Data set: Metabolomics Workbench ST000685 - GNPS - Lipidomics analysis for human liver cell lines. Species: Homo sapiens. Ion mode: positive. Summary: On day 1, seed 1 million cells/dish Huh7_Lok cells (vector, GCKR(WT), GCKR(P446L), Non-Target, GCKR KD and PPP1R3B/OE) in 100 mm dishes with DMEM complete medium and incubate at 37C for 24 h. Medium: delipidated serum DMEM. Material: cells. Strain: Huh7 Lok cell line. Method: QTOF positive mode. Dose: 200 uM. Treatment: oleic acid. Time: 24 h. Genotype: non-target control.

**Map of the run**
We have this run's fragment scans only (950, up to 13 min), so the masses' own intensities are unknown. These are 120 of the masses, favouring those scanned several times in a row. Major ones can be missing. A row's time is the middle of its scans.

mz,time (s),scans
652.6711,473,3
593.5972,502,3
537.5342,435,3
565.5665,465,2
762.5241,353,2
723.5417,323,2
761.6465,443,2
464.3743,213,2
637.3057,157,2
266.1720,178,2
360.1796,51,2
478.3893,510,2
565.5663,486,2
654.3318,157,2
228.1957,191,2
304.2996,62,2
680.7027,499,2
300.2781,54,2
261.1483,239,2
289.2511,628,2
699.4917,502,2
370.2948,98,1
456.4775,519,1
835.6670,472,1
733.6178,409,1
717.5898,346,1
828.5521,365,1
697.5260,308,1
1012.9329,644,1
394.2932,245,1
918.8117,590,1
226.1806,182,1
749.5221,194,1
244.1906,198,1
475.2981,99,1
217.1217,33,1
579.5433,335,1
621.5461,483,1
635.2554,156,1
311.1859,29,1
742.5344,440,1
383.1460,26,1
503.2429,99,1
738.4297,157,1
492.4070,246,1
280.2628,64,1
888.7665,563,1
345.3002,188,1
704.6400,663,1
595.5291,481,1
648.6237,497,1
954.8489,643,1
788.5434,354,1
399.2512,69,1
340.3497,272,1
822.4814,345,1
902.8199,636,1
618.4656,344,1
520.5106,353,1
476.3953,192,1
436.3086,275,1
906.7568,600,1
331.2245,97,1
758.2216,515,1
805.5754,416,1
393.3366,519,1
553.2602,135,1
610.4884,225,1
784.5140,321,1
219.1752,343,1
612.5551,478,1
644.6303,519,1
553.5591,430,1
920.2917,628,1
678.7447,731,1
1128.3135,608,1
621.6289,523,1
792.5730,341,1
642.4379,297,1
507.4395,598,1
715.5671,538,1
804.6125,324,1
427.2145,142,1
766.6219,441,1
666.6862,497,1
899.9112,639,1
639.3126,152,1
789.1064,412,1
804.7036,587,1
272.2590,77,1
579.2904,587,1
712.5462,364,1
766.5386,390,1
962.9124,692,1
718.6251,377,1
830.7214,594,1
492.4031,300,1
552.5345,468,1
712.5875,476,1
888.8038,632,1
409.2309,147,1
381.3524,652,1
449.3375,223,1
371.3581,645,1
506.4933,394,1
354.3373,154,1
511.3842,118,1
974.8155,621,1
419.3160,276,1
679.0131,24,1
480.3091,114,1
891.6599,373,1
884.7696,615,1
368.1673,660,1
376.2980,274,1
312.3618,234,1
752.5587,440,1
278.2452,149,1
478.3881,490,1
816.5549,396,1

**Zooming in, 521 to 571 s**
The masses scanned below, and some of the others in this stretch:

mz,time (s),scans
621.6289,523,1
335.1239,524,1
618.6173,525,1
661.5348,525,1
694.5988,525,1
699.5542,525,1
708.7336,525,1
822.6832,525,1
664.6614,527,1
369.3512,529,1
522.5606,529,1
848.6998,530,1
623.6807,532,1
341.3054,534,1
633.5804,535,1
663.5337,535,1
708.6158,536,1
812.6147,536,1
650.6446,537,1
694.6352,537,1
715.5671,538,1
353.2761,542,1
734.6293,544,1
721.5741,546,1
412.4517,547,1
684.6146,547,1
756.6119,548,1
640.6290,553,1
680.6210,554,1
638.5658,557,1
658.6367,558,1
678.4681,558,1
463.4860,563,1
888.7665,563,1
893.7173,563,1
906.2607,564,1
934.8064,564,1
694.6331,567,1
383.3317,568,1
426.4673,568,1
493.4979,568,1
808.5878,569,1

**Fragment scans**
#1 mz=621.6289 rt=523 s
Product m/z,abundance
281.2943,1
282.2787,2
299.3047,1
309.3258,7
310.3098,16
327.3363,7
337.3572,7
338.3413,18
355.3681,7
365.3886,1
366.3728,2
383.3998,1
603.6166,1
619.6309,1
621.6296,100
Ion formula C40H81N2O2+; adduct and structure open.
Annotated peaks: m/z 621.6296 C40H81N2O2+ (precursor); m/z 603.6166 C40H79N2O+; m/z 383.3998 C24H51N2O+; m/z 366.3728 C24H48NO+; m/z 365.3886 C24H49N2+; m/z 355.3681 C22H47N2O+; m/z 338.3413 C22H44NO+; m/z 337.3572 C22H45N2+; m/z 327.3363 C20H43N2O+; m/z 310.3098 C20H40NO+; m/z 309.3258 C20H41N2+; m/z 299.3047 C18H39N2O+; m/z 282.2787 C18H36NO+; m/z 281.2943 C18H37N2+

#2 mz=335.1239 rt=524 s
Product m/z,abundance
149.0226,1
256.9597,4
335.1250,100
Ion formula probably C19H20NaO4+. Another ion of the same compound would help confirm this.

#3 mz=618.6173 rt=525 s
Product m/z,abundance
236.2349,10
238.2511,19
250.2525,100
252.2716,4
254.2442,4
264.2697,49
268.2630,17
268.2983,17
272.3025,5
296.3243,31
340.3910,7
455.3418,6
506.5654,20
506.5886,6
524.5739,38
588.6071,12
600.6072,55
Fragments are those of a ceramide. Mass fits Cer 41:1;O2, C41H81NO3, as [M+H-H2O]+.
Annotated peaks: m/z 600.6072 C41H78NO+; m/z 588.6071 C40H78NO+; m/z 524.5739 C35H74NO+; m/z 506.5654 C35H72N+; m/z 340.3910 C23H50N+; m/z 268.2983 C18H38N+; m/z 268.2630 C17H34NO+; m/z 250.2525 C17H32N+; m/z 238.2511 C16H32N+; m/z 236.2349 C16H30N+

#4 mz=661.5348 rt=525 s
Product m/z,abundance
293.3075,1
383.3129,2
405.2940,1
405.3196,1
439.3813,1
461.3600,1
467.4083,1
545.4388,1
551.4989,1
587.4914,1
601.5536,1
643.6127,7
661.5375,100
Ion formula probably C39H74NaO6+. Another ion of the same compound would help confirm this.

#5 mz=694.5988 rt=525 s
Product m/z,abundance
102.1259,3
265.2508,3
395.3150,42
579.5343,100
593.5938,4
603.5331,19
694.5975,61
Ion C42H80NO6+, likely [M+NH4]+ of C42H76O6; structure open. Class: Glycerolipids.
Annotated peaks: m/z 694.5975 C42H80NO6+ (precursor); m/z 603.5331 C39H71O4+; m/z 579.5343 C37H71O4+; m/z 395.3150 C24H43O4+

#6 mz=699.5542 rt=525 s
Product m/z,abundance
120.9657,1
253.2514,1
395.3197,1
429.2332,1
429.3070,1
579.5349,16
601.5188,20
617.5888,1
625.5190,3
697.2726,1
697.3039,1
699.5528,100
Comes out with scan 5, and together they fit one molecule, C42H76O6, as [M+NH4]+ there and [M+Na]+ here. That would make the ion C42H76NaO6+.
Annotated peaks: m/z 699.5528 C42H76NaO6+ (precursor); m/z 625.5190 C41H69O4+; m/z 601.5188 C39H69O4+; m/z 579.5349 C37H71O4+; m/z 253.2514 C17H33O+

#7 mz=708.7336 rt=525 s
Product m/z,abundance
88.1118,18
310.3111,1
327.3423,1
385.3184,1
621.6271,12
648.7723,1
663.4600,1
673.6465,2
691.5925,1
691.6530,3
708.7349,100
Small ions: 88.1118 C5H14N+. Formula candidates: C45H94N3O2+ 0.14.

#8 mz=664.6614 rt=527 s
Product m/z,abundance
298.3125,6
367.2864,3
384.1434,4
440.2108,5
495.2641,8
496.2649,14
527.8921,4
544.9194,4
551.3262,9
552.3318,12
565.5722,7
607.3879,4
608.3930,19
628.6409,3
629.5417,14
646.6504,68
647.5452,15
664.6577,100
Ion formula C43H86NO3+; adduct and structure open. A better scan would help confirm this.

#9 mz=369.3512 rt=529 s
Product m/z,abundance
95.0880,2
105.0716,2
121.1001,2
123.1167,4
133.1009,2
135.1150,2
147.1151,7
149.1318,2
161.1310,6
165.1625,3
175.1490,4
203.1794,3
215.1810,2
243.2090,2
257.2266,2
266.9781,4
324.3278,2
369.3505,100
Ion formula C27H45+; adduct and structure open.

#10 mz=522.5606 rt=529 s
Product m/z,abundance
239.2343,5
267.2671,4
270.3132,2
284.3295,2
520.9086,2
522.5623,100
Ion formula probably C35H72NO+.
Ranked candidates for C35H71NO [M+H]+: N-octadecylheptadecanamide, CCCCCCCCCCCCCCCCCCNC(=O)CCCCCCCCCCCCCCCC, p=0.11; 2-(nonadecan-3-ylamino)hexadec-1-en-3-ol, C=C(NC(CC)CCCCCCCCCCCCCCCC)C(O)CCCCCCCCCCCCC, p=0.04; N-heptadecyloctadecanamide, CCCCCCCCCCCCCCCCCNC(=O)CCCCCCCCCCCCCCCCC, p=0.03; other, p=0.82
Annotated peaks: m/z 522.5623 C35H72NO+ (precursor); m/z 284.3295 C19H42N+; m/z 270.3132 C18H40N+; m/z 267.2671 C18H35O+

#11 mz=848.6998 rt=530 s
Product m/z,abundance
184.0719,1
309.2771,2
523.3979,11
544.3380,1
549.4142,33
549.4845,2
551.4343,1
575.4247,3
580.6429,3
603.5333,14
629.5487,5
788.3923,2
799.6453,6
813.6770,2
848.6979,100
Ion C51H94NO8+, likely [M+NH4]+ of C51H90O8; structure open. Class: Glycerolipids.
Annotated peaks: m/z 848.6979 C51H94NO8+ (precursor); m/z 799.6453 C50H87O7+; m/z 629.5487 C41H73O4+; m/z 603.5333 C39H71O4+; m/z 575.4247 C35H59O6+; m/z 549.4845 C35H65O4+; m/z 549.4142 C33H57O6+; m/z 523.3979 C31H55O6+; m/z 309.2771 C20H37O2+

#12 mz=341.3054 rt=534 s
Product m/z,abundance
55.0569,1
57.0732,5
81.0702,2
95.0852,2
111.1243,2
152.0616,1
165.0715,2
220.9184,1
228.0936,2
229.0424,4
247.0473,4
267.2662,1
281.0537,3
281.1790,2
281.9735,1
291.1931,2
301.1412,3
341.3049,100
Ion formula probably C21H41O3+.

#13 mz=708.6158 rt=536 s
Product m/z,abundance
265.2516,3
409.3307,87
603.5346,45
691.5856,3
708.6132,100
Ion C43H82NO6+, likely [M+NH4]+ of C43H78O6; structure open.
Annotated peaks: m/z 708.6132 C43H82NO6+ (precursor); m/z 603.5346 C39H71O4+; m/z 409.3307 C25H45O4+

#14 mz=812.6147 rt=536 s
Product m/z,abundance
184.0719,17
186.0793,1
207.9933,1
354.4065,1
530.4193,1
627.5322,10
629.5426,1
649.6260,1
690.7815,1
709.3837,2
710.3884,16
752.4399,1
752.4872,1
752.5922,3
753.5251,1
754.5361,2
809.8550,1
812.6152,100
Fragments are those of a phosphatidylcholine. Mass fits PC 38:3, C46H86NO8P, as [M+H]+. Sum composition; the individual chains are not resolved.
Annotated peaks: m/z 812.6152 C46H87NO8P+ (precursor); m/z 754.5361 C42H77NO8P+; m/z 752.5922 C44H83NO6P+; m/z 627.5322 C41H71O4+; m/z 530.4193 C33H56NO4+; m/z 354.4065 C24H52N+; m/z 184.0719 C5H15NO4P+

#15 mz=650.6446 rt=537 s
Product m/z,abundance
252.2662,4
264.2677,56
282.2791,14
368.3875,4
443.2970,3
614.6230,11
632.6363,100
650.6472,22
Cer 18:1;O2/24:0, C42H83NO3, [M+H]+; ceramide by its class-specific fragments.
Annotated peaks: m/z 650.6472 C42H84NO3+ (precursor); m/z 614.6230 C42H80NO+; m/z 282.2791 C18H36NO+; m/z 264.2677 C18H34N+; m/z 252.2662 C17H34N+

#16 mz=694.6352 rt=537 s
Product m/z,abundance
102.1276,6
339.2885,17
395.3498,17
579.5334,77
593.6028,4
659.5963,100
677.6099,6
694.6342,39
Ion formula C43H84NO5+; adduct and structure open. Class: Glycerolipids.
Annotated peaks: m/z 694.6342 C43H84NO5+ (precursor); m/z 659.5963 C43H79O4+; m/z 579.5334 C37H71O4+; m/z 395.3498 C25H47O3+; m/z 339.2885 C21H39O3+

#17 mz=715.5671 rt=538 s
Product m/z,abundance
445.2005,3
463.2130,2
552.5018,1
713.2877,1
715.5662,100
Ion formula probably C43H80KO5+. Another ion of the same compound would help confirm this.

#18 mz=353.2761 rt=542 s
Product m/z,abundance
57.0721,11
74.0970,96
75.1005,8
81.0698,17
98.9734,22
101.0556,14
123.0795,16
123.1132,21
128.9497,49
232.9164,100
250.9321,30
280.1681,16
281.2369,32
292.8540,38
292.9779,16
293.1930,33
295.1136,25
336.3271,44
Small ions: 81.0698 C6H9+, 74.0970 C4H12N+.

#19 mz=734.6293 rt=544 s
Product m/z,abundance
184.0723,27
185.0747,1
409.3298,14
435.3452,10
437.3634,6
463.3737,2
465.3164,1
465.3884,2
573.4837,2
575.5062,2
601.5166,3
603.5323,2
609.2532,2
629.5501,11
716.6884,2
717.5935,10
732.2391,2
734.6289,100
Level 3: TG 42:3 | C45H80O6 | [M+NH4]+.
Annotated peaks: m/z 734.6289 C45H84NO6+ (precursor); m/z 629.5501 C41H73O4+; m/z 603.5323 C39H71O4+; m/z 601.5166 C39H69O4+; m/z 573.4837 C37H65O4+; m/z 465.3164 C27H45O6+; m/z 463.3737 C29H51O4+; m/z 437.3634 C27H49O4+; m/z 435.3452 C27H47O4+; m/z 409.3298 C25H45O4+

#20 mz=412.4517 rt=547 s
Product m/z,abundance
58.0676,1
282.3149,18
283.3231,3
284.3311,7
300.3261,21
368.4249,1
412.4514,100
Ion C27H58NO+, likely [M]+ of C27H58NO; structure open. Class: Organonitrogen compounds.
Annotated peaks: m/z 412.4514 C27H58NO+ (precursor); m/z 300.3261 C19H42NO+; m/z 284.3311 C19H42N+; m/z 282.3149 C19H40N+

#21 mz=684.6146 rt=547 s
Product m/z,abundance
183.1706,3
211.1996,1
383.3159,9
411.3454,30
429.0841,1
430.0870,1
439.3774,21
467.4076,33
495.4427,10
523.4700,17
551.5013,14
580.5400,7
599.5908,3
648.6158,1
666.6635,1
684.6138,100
Level 3: TG 38:0 | C41H78O6 | [M+NH4]+.
Annotated peaks: m/z 684.6138 C41H82NO6+ (precursor); m/z 551.5013 C35H67O4+; m/z 523.4700 C33H63O4+; m/z 467.4076 C29H55O4+; m/z 439.3774 C27H51O4+; m/z 411.3454 C25H47O4+; m/z 383.3159 C23H43O4+

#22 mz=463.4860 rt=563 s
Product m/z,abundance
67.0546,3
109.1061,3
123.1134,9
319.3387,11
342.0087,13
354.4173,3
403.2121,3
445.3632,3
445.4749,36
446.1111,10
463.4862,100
Mass differences fit H2O to 445.4749. Small ions: 67.0546 C5H7+.

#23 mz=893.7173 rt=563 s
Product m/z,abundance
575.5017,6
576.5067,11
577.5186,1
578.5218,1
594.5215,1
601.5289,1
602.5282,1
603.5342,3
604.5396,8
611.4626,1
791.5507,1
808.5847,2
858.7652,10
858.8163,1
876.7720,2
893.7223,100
Ion formula probably C55H98NaO7+.
Annotated peaks: m/z 893.7223 C55H98NaO7+ (precursor); m/z 603.5342 C39H71O4+; m/z 602.5282 C39H70O4+•; m/z 601.5289 C41H70NaO+; m/z 577.5186 C37H69O4+

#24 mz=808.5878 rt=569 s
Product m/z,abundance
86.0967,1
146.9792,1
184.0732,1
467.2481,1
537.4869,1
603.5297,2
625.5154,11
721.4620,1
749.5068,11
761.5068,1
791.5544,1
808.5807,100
Ion formula probably C44H84NNaO8P+. Class: Glycerophospholipids.
Annotated peaks: m/z 808.5807 C44H84NNaO8P+ (precursor); m/z 791.5544 C44H81NaO8P+; m/z 749.5068 C41H75NaO8P+; m/z 86.0967 C5H12N+

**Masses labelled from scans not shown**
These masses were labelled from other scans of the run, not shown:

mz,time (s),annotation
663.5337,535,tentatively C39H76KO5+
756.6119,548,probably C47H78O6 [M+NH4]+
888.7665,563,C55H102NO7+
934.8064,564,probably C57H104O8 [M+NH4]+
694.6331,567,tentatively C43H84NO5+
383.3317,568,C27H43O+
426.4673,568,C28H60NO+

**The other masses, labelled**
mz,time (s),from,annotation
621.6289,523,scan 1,C40H81N2O2+
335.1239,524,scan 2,tentatively C19H20NaO4+
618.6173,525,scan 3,"Cer 41:1;O2, C41H81NO3 [M+H-H2O]+"
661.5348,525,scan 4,tentatively C39H74NaO6+
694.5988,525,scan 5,probably C42H76O6 [M+NH4]+
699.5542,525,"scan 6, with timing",probably [M+Na]+ of the molecule that gives 694.5988 (C42H76O6)
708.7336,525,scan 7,unknown
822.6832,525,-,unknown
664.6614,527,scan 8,probably C43H86NO3+
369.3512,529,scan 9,probably C27H45+
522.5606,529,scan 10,tentatively C35H72NO+
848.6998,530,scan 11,probably C51H90O8 [M+NH4]+
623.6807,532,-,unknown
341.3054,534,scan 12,tentatively C21H41O3+
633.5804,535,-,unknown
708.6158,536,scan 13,probably C43H78O6 [M+NH4]+
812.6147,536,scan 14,"PC 38:3, C46H86NO8P [M+H]+"
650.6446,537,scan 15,"Cer 18:1;O2/24:0, C42H83NO3 [M+H]+"
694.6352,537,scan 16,C43H84NO5+
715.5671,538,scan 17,tentatively C43H80KO5+
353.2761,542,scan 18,unknown
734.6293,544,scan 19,"TG 42:3, C45H80O6 [M+NH4]+"
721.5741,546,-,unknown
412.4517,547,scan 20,probably C27H58NO [M]+
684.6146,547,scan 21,"TG 38:0, C41H78O6 [M+NH4]+"
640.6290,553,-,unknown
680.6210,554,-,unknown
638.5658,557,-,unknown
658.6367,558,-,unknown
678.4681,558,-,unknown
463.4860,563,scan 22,unknown
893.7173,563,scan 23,tentatively C55H98NaO7+
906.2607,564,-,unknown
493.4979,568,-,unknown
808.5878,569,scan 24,tentatively C44H84NNaO8P+

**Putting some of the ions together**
- At 525 s, 2 masses probably come from one molecule, C42H76O6: 694.5988 [M+NH4]+ and 699.5542 [M+Na]+.